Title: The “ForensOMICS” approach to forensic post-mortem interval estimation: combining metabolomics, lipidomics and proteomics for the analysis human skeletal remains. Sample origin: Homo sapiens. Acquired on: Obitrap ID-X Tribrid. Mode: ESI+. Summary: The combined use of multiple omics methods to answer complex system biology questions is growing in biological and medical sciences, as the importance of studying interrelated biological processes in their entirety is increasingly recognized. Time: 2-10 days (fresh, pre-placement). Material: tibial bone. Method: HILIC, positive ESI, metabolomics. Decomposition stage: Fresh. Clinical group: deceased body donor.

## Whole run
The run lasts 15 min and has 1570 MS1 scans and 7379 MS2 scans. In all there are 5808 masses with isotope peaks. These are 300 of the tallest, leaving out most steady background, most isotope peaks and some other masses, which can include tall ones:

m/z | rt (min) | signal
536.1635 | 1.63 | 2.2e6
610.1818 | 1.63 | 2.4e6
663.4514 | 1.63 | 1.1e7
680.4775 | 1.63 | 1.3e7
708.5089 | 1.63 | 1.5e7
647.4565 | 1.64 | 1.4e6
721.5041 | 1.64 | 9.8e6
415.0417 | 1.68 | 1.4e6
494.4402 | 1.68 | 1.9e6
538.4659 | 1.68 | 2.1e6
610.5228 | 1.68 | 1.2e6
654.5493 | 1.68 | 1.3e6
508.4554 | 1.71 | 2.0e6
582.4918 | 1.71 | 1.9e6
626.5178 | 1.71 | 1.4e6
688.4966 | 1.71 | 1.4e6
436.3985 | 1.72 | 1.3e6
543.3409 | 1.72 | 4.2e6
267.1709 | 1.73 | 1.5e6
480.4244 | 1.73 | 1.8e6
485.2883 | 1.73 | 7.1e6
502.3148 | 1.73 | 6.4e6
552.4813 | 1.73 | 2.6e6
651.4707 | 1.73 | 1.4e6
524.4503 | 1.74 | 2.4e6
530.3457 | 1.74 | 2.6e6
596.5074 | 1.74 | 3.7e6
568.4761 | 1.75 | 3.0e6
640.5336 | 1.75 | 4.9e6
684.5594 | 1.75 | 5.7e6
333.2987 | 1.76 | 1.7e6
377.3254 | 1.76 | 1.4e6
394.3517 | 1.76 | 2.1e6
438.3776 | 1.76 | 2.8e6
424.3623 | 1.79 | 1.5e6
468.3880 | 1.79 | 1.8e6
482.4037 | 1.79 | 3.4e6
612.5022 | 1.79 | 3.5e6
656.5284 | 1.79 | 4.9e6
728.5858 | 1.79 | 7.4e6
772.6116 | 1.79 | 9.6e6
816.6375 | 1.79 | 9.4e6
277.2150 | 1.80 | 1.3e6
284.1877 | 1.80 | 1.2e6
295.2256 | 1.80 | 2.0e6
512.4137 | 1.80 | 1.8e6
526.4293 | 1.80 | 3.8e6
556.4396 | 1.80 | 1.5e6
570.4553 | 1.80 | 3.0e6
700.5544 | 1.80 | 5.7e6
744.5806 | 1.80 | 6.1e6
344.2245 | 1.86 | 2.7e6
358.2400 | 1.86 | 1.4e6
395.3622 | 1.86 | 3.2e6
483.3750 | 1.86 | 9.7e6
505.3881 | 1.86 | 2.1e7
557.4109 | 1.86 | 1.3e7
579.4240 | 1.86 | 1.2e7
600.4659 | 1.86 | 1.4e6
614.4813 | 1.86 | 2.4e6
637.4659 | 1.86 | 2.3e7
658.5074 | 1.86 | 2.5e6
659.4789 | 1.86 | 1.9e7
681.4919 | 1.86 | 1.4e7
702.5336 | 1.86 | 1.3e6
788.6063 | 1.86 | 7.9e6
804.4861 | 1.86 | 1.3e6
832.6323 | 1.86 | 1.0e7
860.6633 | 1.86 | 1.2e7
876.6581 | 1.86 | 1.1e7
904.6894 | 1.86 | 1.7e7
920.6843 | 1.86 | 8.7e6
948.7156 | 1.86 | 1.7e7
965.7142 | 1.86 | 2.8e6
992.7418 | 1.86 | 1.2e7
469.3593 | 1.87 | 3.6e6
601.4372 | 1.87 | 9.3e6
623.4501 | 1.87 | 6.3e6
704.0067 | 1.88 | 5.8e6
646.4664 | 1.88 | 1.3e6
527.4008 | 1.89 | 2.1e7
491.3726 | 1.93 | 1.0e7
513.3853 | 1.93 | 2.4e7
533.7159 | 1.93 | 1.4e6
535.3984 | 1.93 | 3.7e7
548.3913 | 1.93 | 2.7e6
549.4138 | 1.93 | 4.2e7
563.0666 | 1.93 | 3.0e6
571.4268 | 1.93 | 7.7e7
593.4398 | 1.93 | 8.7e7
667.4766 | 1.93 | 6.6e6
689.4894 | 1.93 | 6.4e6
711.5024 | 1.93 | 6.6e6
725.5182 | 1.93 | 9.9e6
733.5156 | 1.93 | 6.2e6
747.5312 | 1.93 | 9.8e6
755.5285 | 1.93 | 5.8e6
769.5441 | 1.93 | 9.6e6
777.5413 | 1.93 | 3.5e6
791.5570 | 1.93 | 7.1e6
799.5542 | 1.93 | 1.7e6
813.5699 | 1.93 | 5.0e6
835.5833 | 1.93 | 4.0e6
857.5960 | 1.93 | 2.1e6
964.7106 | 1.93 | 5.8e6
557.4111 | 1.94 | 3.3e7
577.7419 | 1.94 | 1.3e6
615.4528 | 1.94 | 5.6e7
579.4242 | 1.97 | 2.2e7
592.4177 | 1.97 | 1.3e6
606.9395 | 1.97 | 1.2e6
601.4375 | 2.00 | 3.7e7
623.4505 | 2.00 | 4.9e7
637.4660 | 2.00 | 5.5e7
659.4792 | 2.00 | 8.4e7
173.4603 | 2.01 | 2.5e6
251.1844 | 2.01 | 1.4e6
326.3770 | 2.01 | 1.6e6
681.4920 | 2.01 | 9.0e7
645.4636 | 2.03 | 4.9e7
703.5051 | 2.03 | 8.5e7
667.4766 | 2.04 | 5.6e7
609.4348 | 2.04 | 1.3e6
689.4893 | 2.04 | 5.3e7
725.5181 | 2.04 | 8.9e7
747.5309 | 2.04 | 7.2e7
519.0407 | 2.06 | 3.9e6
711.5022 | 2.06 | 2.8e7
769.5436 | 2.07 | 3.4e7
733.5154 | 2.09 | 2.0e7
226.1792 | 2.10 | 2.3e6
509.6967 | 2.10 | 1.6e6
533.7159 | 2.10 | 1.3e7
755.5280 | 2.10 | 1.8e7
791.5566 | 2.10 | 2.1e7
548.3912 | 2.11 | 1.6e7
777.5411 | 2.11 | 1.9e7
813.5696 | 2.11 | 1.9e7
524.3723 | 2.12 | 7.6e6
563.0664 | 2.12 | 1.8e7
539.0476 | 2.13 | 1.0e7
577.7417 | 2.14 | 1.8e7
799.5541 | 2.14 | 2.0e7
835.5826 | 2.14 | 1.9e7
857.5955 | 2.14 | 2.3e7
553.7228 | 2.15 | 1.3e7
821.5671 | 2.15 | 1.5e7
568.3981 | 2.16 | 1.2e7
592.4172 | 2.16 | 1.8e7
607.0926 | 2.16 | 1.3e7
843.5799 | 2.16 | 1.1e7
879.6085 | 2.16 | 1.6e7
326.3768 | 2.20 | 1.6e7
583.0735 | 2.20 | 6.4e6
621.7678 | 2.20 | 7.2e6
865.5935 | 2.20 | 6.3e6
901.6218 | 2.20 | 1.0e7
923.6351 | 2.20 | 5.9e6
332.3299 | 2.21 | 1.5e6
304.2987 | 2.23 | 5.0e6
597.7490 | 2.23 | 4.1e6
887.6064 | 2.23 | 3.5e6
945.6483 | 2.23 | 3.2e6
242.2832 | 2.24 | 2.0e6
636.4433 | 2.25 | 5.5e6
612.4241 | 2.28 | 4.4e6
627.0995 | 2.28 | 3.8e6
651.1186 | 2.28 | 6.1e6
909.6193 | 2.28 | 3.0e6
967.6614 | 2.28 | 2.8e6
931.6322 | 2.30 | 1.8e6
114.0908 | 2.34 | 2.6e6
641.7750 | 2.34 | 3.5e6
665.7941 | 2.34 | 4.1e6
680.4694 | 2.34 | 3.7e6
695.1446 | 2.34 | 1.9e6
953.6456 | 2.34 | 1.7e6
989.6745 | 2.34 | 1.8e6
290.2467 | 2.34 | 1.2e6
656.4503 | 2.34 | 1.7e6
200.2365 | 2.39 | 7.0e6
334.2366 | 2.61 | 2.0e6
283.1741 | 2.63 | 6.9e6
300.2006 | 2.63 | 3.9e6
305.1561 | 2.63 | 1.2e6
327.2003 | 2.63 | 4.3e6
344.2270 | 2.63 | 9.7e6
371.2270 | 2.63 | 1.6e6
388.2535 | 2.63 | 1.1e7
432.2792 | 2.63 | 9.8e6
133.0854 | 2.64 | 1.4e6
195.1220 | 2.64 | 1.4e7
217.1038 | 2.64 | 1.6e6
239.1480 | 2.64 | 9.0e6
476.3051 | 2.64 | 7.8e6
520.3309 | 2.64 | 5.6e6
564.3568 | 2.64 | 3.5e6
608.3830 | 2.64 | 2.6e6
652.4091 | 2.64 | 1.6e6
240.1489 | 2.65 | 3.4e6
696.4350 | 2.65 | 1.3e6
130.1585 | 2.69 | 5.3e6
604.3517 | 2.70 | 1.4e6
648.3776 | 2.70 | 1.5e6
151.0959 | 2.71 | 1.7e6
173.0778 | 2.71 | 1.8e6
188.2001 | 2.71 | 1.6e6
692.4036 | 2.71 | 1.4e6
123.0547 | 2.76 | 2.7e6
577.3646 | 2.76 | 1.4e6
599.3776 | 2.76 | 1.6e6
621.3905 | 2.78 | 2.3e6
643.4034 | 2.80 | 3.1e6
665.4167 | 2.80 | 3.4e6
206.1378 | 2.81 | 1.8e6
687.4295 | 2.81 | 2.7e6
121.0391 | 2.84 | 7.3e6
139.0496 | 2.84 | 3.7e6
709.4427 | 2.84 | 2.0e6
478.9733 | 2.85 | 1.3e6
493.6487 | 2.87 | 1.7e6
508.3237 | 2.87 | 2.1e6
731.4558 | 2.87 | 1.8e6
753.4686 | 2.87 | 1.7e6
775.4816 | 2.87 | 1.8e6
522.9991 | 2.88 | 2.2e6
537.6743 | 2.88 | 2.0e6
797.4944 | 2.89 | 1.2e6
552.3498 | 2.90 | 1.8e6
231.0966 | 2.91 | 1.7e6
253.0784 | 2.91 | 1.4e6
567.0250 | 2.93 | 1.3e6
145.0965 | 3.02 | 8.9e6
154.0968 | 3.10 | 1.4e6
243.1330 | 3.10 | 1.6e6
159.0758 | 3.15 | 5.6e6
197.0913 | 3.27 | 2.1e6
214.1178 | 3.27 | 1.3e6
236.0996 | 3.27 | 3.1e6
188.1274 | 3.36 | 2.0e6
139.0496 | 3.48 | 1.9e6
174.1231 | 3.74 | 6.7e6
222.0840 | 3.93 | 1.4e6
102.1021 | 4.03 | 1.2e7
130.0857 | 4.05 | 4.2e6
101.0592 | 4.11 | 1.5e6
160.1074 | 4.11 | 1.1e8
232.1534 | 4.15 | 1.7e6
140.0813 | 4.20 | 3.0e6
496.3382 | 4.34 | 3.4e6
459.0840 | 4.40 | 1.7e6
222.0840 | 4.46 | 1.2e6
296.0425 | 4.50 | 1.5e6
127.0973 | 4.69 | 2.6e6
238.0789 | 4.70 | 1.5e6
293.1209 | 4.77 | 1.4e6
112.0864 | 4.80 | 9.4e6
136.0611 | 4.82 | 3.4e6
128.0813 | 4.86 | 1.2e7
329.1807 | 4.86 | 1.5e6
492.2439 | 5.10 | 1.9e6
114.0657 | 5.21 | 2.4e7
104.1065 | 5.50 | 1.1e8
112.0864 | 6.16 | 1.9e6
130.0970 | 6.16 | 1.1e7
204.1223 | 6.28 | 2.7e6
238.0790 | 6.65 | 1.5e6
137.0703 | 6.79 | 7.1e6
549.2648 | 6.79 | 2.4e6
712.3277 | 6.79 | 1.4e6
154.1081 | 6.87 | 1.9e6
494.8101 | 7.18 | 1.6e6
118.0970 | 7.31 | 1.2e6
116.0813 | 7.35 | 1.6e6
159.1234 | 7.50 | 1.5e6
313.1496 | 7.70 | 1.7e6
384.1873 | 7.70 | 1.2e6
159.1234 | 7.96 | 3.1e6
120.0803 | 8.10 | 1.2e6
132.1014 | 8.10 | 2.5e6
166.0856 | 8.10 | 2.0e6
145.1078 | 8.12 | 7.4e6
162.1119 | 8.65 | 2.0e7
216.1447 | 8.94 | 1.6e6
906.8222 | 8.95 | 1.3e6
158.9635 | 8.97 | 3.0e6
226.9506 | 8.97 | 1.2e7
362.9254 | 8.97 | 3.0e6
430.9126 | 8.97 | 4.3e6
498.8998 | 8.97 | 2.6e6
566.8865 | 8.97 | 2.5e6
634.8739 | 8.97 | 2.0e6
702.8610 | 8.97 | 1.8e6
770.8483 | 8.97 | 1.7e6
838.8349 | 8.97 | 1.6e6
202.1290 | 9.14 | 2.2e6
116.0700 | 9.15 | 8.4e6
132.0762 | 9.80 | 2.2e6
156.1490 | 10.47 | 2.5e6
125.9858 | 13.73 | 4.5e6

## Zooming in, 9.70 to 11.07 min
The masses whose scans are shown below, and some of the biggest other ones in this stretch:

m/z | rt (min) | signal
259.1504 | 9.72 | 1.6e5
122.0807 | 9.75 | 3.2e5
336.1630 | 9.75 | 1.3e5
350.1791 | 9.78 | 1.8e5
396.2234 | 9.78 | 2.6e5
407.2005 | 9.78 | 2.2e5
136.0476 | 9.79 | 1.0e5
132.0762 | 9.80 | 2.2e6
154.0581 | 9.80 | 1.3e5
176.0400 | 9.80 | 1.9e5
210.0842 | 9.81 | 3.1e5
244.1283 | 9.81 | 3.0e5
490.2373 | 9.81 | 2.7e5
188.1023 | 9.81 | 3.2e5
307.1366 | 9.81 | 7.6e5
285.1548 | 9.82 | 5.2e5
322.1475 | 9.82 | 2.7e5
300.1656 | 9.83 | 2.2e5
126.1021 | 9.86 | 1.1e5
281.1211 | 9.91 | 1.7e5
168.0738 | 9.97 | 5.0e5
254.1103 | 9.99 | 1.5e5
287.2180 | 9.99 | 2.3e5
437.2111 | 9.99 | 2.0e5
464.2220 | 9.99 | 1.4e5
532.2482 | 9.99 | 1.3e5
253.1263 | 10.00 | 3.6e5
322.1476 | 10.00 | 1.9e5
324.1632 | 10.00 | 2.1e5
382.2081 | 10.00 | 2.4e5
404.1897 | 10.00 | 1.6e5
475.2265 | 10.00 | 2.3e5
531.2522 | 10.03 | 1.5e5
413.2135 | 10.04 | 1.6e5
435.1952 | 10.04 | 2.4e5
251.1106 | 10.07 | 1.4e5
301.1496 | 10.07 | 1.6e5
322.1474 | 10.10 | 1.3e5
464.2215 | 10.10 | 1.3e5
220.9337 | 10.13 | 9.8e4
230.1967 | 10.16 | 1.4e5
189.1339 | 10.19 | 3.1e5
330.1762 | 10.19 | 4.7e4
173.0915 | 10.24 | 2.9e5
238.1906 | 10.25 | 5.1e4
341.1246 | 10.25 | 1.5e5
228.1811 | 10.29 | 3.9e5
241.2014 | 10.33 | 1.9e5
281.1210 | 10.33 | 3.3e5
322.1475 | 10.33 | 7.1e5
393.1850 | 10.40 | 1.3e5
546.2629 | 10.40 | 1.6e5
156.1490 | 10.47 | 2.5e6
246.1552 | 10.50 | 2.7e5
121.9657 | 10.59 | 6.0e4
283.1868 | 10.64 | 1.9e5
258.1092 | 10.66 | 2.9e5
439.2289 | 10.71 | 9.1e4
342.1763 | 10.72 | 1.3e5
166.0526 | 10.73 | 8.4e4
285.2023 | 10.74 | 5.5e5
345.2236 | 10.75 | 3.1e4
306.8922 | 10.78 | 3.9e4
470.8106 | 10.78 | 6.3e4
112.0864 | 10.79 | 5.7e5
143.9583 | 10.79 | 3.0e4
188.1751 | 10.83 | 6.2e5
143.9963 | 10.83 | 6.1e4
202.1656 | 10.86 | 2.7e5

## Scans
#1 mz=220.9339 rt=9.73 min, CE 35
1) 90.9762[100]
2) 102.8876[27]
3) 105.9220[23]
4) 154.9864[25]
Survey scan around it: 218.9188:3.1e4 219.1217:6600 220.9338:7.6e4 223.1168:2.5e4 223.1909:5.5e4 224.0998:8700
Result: Likely inorganic or metal-containing ion.

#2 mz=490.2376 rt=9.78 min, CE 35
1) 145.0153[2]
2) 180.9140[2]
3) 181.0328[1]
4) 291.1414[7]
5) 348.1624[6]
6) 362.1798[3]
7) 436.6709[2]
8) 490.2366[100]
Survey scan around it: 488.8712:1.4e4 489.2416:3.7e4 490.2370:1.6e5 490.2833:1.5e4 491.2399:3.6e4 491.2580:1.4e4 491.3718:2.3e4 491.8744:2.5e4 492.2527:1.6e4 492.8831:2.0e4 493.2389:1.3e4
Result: Tentative composition C20H33N7NaO6+. Another ion of the same compound would help confirm this.
Peak assignments:
- 181.0328 = C4H6N4NaO3+
- 291.1414 = C12H20N4NaO3+
- 348.1624 = C14H23N5NaO4+
- 362.1798 = C17H24N5O4+
- 490.2366 = C20H33N7NaO6+ (precursor)

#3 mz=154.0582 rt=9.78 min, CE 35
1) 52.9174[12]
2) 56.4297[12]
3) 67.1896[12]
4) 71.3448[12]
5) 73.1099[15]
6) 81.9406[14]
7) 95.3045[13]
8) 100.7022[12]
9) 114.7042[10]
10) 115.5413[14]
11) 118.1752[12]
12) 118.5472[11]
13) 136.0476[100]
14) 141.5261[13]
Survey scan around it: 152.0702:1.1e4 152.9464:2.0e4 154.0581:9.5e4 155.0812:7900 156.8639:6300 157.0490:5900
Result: Likely formula C4H9N3O2 ([M+Na]+, ion C4H9N3NaO2+). Some main peaks are unassigned, so the spectrum may be mixed.

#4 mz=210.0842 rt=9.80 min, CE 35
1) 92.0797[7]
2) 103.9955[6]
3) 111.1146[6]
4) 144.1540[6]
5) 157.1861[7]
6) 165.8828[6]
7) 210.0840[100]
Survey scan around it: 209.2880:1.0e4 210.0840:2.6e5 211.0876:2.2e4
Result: Composition C7H13N3NaO3+; not identified further. Another ion of the same compound would help confirm this.

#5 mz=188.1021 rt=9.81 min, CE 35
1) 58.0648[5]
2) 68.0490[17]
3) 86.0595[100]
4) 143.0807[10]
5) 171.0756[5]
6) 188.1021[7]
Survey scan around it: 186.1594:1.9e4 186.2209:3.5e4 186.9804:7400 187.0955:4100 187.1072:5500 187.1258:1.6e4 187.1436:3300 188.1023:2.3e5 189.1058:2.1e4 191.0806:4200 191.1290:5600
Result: Tentatively N-(2-amino-2-oxoethyl)-4-hydroxypyrrolidine-2-carboxamide, NC(=O)CNC(=O)C1CC(O)CN1 or a related isomer (C7H13N3O3, [M+H]+). Class: Carboxylic acids and derivatives.
Peak assignments:
- 58.0648 = C3H8N+
- 68.0490 = C4H6N+
- 86.0595 = C4H8NO+
- 143.0807 = C6H11N2O2+ loss of CH3NO
- 171.0756 = C7H11N2O3+ loss of NH3
- 188.1021 = C7H14N3O3+ (precursor)

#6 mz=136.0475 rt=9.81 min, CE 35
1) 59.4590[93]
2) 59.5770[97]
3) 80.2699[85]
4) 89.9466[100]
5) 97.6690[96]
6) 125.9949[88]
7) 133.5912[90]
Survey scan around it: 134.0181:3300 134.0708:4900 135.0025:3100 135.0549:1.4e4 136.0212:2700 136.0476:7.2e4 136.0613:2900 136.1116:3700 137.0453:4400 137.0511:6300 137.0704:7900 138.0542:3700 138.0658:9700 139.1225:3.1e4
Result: Comes out with scan 3, which has this ion among its fragments, so it may be a piece broken off in the ion source. Going by this scan only: Tentative composition C4H7N3NaO+. Another ion of the same compound would help confirm this. Some main peaks are unassigned, so the spectrum may be mixed.

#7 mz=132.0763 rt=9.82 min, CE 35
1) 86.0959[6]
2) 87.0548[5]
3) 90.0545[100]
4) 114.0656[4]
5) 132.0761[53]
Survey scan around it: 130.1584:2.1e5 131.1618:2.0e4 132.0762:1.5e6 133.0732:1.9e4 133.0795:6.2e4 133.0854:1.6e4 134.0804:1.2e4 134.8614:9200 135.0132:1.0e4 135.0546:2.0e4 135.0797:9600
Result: Appears at about the same time as scan 3, and the two masses fit one molecule, C4H9N3O2, as [M+Na]+ there and [M+H]+ here. Level 2: Creatine | C4H9N3O2 | [M+H]+ | CN(CC(=O)O)C(=N)N. Compound class: Organic acids and derivatives / Carboxylic acids and derivatives.
Peak assignments:
- 87.0548 = C3H7N2O+ loss of CH3NO
- 90.0545 = C3H8NO2+ loss of CH2N2
- 114.0656 = C4H8N3O+ loss of H2O
- 132.0761 = C4H10N3O2+ (precursor)

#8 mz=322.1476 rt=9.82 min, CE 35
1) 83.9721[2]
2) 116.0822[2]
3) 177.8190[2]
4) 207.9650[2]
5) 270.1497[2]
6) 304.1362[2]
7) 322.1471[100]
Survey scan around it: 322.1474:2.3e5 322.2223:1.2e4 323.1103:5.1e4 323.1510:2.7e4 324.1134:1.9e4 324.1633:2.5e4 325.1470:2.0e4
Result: Tentative composition C12H21N5NaO4+. This scan alone may not settle the call.

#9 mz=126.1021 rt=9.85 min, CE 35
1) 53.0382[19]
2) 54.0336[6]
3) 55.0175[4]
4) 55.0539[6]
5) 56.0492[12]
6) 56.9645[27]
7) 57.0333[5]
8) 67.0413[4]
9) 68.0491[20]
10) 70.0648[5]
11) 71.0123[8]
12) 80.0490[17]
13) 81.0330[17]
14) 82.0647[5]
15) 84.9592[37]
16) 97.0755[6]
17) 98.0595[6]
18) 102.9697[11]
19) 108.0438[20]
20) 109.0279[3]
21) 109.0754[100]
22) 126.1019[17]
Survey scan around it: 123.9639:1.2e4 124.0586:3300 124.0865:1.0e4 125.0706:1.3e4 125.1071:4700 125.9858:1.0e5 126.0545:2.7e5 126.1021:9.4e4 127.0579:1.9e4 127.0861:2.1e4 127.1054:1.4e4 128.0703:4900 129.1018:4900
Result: Likely formula C6H11N3 ([M+H]+, ion C6H12N3+).
Chance of each structure for C6H11N3 [M+H]+:
- 1-Methylhistamine, Cn1cnc(CCN)c1 0.17
- 4-Methylhistamine, Cc1[nH]cnc1CCN 0.14
- 2-(2-methyl-1H-imidazol-5-yl)ethanamine, Cc1ncc(CCN)[nH]1 0.10
- other 0.59
Peak assignments:
- 53.0382 = C4H5+ loss of C2H7N3
- 54.0336 = C3H4N+ loss of C3H8N2
- 55.0539 = C4H7+ loss of C2H5N3
- 56.0492 = C3H6N+ loss of C3H6N2
- 68.0491 = C4H6N+ loss of C2H6N2
- 70.0648 = C4H8N+ loss of C2H4N2
- 80.0490 = C5H6N+ loss of CH6N2
- 82.0647 = C5H8N+ loss of CH4N2
- 97.0755 = C5H9N2+ loss of CH3N
- 109.0754 = C6H9N2+ loss of NH3
- 126.1019 = C6H12N3+ (precursor)

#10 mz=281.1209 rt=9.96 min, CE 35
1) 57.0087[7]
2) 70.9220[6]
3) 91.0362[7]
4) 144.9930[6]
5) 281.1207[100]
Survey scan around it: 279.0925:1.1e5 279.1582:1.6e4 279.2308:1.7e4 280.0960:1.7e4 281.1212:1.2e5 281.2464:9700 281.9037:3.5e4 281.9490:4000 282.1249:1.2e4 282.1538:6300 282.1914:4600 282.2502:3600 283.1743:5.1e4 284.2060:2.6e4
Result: Likely formula C10H18N4O4 ([M+Na]+, ion C10H18N4NaO4+). Another ion of the same compound would help confirm this.

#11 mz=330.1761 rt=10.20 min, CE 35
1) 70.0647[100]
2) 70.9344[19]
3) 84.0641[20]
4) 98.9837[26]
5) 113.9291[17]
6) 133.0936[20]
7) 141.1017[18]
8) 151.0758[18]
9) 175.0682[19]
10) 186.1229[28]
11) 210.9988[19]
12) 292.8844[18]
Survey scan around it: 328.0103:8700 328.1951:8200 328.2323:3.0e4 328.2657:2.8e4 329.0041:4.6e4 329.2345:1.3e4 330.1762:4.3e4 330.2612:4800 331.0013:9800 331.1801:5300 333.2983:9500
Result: No confident match or formula.

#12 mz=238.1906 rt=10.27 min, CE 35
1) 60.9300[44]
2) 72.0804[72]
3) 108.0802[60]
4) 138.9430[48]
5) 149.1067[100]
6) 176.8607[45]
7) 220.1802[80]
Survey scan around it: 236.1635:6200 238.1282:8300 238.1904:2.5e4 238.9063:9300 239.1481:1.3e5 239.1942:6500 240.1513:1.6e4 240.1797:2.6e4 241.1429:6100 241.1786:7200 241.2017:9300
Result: Tentative composition C13H24N3O+.
Chance of each structure for C13H23N3O [M+H]+:
- COC1CC2CCNC3CCN4CNC1C4C23 0.12
- other 0.88
Peak assignments:
- 72.0804 = C4H10N+
- 108.0802 = C7H10N+
- 149.1067 = C9H13N2+ loss of C4H11NO
- 220.1802 = C13H22N3+ loss of H2O

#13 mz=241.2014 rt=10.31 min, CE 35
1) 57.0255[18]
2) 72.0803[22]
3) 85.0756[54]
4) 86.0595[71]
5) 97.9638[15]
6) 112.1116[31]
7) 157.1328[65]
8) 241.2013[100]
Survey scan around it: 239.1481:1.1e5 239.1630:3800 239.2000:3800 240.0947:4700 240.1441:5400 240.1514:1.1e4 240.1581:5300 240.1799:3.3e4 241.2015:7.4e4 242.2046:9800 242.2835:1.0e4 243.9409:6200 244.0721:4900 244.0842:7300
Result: Likely formula C12H24N4O ([M+H]+, ion C12H25N4O+). Class: Carboxylic acids and derivatives.
Peak assignments:
- 72.0803 = C4H10N+
- 85.0756 = C4H9N2+
- 86.0595 = C4H8NO+
- 112.1116 = C7H14N+
- 157.1328 = C8H17N2O+ loss of C4H8N2
- 241.2013 = C12H25N4O+ (precursor)

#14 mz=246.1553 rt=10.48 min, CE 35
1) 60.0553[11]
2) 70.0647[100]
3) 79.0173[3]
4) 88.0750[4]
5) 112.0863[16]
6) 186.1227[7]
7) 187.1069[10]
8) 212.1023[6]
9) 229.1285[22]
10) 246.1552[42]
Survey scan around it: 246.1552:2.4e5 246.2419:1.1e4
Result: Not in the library, but it fragments like Arginine (N=C(N)NCCCC(N)C(=O)O) offset by +71.0371 = +C3H5NO. Formula C9H19N5O3, [M+H]+. The link is tentative.
Peak assignments:
- 70.0647 = C4H8N+
- 112.0863 = C5H10N3+
- 186.1227 = C8H16N3O2+ loss of CH4N2O
- 187.1069 = C8H15N2O3+ loss of CH5N3
- 229.1285 = C9H17N4O3+ loss of NH3
- 246.1552 = C9H20N5O3+ (precursor)

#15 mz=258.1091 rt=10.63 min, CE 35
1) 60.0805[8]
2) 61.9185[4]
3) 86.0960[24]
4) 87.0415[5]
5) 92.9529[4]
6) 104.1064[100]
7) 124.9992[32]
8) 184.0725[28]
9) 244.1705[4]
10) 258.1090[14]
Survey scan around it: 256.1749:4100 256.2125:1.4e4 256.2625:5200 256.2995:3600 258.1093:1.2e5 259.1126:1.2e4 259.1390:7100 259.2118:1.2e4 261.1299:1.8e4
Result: [M]+, C8H21NO6P, C[N+](C)(C)CCOP(=O)(O)OCC(O)CO, Glycero-3-phosphocholine [level 2].
Peak assignments:
- 60.0805 = C3H10N+
- 86.0960 = C5H12N+
- 104.1064 = C5H14NO+
- 124.9992 = C2H6O4P+
- 184.0725 = C5H15NO4P+ loss of C3H6O2
- 258.1090 = C8H21NO6P+ (precursor)

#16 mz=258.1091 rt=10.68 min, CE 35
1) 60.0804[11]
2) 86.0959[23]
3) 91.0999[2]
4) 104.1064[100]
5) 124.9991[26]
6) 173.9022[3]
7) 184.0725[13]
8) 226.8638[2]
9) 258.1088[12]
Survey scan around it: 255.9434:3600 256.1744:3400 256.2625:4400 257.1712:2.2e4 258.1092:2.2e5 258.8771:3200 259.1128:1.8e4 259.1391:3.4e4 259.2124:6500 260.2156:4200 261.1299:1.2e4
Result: Putatively Glycero-3-phosphocholine (C8H21NO6P, [M]+): C[N+](C)(C)CCOP(=O)(O)OCC(O)CO.
Peak assignments:
- 60.0804 = C3H10N+
- 86.0959 = C5H12N+
- 104.1064 = C5H14NO+
- 124.9991 = C2H6O4P+
- 184.0725 = C5H15NO4P+ loss of C3H6O2
- 258.1088 = C8H21NO6P+ (precursor)

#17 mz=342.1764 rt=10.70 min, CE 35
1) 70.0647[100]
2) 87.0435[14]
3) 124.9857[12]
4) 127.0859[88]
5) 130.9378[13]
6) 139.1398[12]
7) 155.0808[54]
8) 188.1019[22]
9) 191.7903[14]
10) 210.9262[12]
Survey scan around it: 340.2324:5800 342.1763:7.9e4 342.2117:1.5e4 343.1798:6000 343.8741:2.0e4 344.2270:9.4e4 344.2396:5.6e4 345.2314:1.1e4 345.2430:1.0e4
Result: Unassigned.

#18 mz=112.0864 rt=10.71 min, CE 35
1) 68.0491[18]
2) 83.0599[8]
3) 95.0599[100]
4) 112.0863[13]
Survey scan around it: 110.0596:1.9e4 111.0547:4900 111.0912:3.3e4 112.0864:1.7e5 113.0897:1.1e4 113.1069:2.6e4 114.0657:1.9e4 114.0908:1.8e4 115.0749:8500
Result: [M+H]+, C5H9N3, NCCc1c[nH]cn1, Histamine [level 2]. Belongs to Organic nitrogen compounds > Organonitrogen compounds.
Peak assignments:
- 68.0491 = C4H6N+ loss of CH4N2
- 83.0599 = C4H7N2+ loss of CH3N
- 95.0599 = C5H7N2+ loss of NH3
- 112.0863 = C5H10N3+ (precursor)

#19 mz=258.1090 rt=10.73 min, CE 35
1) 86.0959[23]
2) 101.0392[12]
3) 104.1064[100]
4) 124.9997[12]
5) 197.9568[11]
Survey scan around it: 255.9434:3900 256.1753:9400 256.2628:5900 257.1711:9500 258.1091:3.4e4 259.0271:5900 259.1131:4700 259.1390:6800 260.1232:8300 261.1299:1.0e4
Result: Composition C8H21NO6P+; not identified further.
Peak assignments:
- 86.0959 = C5H12N+
- 104.1064 = C5H14NO+
- 124.9997 = C2H6O4P+

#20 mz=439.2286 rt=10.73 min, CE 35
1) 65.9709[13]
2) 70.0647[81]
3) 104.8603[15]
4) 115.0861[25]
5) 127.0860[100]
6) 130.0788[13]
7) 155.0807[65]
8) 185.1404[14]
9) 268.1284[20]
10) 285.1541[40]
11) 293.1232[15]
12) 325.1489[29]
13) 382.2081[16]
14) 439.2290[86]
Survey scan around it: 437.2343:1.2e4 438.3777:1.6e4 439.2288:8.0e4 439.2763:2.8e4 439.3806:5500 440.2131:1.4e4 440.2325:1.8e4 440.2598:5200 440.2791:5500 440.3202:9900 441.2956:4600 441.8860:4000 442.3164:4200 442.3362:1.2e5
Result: Tentative composition C19H31N6O6+. Another ion of the same compound would help confirm this.
Peak assignments:
- 70.0647 = C4H8N+
- 115.0861 = C5H11N2O+
- 127.0860 = C6H11N2O+
- 155.0807 = C7H11N2O2+
- 268.1284 = C12H18N3O4+
- 285.1541 = C12H21N4O4+
- 293.1232 = C13H17N4O4+
- 325.1489 = C14H21N4O5+
- 439.2290 = C19H31N6O6+ (precursor)

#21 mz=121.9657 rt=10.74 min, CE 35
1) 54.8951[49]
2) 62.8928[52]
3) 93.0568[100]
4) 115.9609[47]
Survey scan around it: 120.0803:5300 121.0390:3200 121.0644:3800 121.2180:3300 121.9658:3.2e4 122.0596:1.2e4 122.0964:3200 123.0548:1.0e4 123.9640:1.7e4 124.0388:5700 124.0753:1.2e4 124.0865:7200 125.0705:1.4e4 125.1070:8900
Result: Likely inorganic or metal-containing ion.

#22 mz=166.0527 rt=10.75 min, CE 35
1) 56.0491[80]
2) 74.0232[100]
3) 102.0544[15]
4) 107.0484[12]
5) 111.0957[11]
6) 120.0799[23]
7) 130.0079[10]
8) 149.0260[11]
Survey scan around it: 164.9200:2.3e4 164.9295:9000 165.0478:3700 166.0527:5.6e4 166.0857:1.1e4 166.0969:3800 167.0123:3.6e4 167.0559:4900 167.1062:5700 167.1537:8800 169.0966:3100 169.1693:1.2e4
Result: C5H11NO3S, [M+H]+: Methionine sulfoxide or an isomer (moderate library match). CS(=O)CCC(N)C(=O)O. (Carboxylic acids and derivatives).
Peak assignments:
- 56.0491 = C3H6N+
- 74.0232 = C2H4NO2+ loss of C3H8OS
- 102.0544 = C4H8NO2+ loss of CH4OS
- 149.0260 = C5H9O3S+ loss of NH3

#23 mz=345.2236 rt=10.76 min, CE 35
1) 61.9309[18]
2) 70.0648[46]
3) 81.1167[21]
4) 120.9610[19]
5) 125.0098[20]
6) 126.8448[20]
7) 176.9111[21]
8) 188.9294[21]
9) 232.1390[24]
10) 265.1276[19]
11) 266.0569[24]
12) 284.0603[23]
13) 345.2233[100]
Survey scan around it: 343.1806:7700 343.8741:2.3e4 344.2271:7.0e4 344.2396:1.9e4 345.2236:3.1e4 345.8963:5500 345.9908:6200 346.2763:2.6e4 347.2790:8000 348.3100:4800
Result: Composition C14H29N6O4+; not identified further. This scan alone may not settle the call.

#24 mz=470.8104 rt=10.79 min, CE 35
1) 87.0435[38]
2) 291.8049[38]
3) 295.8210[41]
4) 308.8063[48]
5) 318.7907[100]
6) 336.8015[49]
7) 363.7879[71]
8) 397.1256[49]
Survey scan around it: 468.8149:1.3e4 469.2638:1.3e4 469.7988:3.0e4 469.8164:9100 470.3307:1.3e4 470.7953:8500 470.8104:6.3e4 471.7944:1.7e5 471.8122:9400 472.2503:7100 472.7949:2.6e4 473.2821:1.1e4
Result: Likely inorganic or metal-containing ion.

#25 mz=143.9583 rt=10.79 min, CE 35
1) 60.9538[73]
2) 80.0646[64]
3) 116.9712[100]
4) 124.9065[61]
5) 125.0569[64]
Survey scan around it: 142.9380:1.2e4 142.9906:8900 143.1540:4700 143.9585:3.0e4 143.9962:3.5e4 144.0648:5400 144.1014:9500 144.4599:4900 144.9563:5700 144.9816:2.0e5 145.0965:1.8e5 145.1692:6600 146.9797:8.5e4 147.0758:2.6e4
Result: Likely inorganic or metal-containing ion. The spectrum may be mixed.

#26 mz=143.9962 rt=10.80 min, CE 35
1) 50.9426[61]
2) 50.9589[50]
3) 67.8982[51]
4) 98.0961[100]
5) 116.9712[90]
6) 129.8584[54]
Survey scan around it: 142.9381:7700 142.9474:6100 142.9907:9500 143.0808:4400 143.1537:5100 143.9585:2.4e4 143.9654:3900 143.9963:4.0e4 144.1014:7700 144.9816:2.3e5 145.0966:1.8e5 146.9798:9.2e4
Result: Likely inorganic or metal-containing ion.

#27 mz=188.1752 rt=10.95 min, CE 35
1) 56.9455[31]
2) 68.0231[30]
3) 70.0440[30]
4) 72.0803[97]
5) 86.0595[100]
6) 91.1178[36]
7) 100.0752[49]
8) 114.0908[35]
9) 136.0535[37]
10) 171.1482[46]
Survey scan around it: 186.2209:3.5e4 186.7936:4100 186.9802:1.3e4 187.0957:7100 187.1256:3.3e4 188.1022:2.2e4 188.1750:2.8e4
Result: Likely formula C9H21N3O ([M+H]+, ion C9H22N3O+).
Chance of each structure for C9H21N3O [M+H]+:
- N1-Acetylspermidine, CC(=O)NCCCNCCCCN 0.08
- NCCCCCNC(=O)CCCN (in silico) 0.07
- N8-Acetylspermidine, CC(=O)NCCCCNCCCN 0.05
- other 0.80
Peak assignments:
- 72.0803 = C4H10N+
- 86.0595 = C4H8NO+
- 100.0752 = C5H10NO+ loss of C4H12N2
- 114.0908 = C6H12NO+ loss of C3H10N2
- 171.1482 = C9H19N2O+ loss of NH3

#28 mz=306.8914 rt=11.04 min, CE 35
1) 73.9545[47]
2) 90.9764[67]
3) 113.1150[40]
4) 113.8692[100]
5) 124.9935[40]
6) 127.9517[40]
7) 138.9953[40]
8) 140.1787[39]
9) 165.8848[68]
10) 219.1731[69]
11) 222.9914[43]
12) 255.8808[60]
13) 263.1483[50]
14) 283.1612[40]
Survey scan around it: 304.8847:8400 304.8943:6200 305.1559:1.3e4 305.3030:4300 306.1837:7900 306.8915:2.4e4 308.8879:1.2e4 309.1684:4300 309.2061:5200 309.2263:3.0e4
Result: Likely inorganic or metal-containing ion. This scan alone may not settle the call.

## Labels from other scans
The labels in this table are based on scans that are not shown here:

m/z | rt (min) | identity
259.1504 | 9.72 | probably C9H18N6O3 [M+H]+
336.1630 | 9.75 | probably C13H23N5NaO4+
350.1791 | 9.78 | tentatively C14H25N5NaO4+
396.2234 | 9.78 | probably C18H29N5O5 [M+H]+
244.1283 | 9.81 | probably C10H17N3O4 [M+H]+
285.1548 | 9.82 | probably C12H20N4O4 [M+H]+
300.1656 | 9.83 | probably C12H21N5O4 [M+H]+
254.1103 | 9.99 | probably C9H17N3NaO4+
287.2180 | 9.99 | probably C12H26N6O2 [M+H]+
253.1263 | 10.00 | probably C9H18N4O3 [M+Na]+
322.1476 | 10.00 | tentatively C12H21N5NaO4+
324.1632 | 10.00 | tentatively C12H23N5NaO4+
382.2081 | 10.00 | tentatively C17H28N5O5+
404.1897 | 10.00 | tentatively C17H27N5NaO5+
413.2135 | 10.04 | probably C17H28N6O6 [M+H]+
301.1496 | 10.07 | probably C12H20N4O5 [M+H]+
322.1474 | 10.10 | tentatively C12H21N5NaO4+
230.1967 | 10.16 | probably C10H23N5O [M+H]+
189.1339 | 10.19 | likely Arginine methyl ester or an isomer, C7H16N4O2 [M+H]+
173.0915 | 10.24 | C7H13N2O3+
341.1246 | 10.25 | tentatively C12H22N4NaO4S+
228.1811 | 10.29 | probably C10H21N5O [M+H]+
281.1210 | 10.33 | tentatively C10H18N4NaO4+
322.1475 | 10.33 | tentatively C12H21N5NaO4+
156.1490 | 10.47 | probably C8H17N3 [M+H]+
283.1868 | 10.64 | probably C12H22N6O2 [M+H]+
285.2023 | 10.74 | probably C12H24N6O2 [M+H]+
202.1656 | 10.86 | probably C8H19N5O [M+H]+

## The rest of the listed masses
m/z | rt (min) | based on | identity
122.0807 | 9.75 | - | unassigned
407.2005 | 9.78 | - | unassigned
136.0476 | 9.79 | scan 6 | tentatively C4H7N3NaO+ (the spectrum may be mixed)
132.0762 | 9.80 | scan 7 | putatively Creatine, C4H9N3O2 [M+H]+
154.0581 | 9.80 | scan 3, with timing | probably [M+Na]+ of the molecule that gives 132.0762 (putatively Creatine)
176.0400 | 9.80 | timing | probably [M+2Na-H]+ of the molecule that gives 132.0762 (putatively Creatine)
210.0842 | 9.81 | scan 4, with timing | probably [M+Na]+ of the molecule that gives 188.1023 (C7H13N3O3)
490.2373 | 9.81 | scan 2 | tentatively C20H33N7NaO6+
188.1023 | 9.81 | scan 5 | tentatively N-(2-amino-2-oxoethyl)-4-hydroxypyrrolidine-2-carboxamide or an isomer, C7H13N3O3 [M+H]+
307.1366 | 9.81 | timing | probably [M+Na]+ of the molecule that gives 285.1548 (C12H20N4O4)
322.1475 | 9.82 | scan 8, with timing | probably [M+Na]+ of the molecule that gives 300.1656 (C12H21N5O4)
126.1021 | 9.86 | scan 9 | probably C6H11N3 [M+H]+
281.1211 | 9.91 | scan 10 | probably C10H18N4O4 [M+Na]+
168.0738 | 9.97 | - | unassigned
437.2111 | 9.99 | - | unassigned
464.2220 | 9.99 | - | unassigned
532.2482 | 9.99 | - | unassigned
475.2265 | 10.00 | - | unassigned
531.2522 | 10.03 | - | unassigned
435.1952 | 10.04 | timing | probably [M+Na]+ of the molecule that gives 413.2135 (C17H28N6O6)
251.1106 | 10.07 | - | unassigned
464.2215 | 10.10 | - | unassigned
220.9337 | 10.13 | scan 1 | probably an inorganic or metal-containing ion
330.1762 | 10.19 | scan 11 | unassigned
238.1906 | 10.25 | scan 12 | tentatively C13H24N3O+
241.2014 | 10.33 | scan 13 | probably C12H24N4O [M+H]+
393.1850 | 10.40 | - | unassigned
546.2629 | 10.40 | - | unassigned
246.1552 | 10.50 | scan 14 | probably C9H19N5O3 [M+H]+
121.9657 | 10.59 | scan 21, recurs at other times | probably an inorganic or metal-containing ion (perhaps background, or a peak's tail)
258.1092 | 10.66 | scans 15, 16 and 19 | putatively Glycero-3-phosphocholine, C8H21NO6P [M]+
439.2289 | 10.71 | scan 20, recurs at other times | tentatively C19H31N6O6+ (perhaps background, or a peak's tail)
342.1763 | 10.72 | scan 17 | unassigned
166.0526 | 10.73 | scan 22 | tentatively Methionine sulfoxide or an isomer, C5H11NO3S [M+H]+
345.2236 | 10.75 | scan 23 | probably C14H29N6O4+
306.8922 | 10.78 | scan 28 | probably an inorganic or metal-containing ion
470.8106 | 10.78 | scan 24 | probably an inorganic or metal-containing ion
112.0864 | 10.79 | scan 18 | putatively Histamine, C5H9N3 [M+H]+
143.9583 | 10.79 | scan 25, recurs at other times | probably an inorganic or metal-containing ion (perhaps background, or a peak's tail)
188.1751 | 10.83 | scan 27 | probably C9H21N3O [M+H]+
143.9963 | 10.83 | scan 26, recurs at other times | probably an inorganic or metal-containing ion (perhaps background, or a peak's tail)

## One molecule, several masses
- At 9.80 min, 3 masses probably come from one molecule, putatively Creatine (C4H9N3O2): 132.0762 [M+H]+, 154.0581 [M+Na]+ and 176.0400 [M+2Na-H]+.
- At 9.81 min, 2 masses probably come from one molecule, tentatively N-(2-amino-2-oxoethyl)-4-hydroxypyrrolidine-2-carboxamide or an isomer (C7H13N3O3): 188.1023 [M+H]+ and 210.0842 [M+Na]+.
- At 9.82 min, 2 masses probably come from one molecule, C12H20N4O4: 285.1548 [M+H]+ and 307.1366 [M+Na]+.
- At 9.83 min, 2 masses probably come from one molecule, C12H21N5O4: 300.1656 [M+H]+ and 322.1475 [M+Na]+.
- At 10.04 min, 2 masses probably come from one molecule, C17H28N6O6: 413.2135 [M+H]+ and 435.1952 [M+Na]+.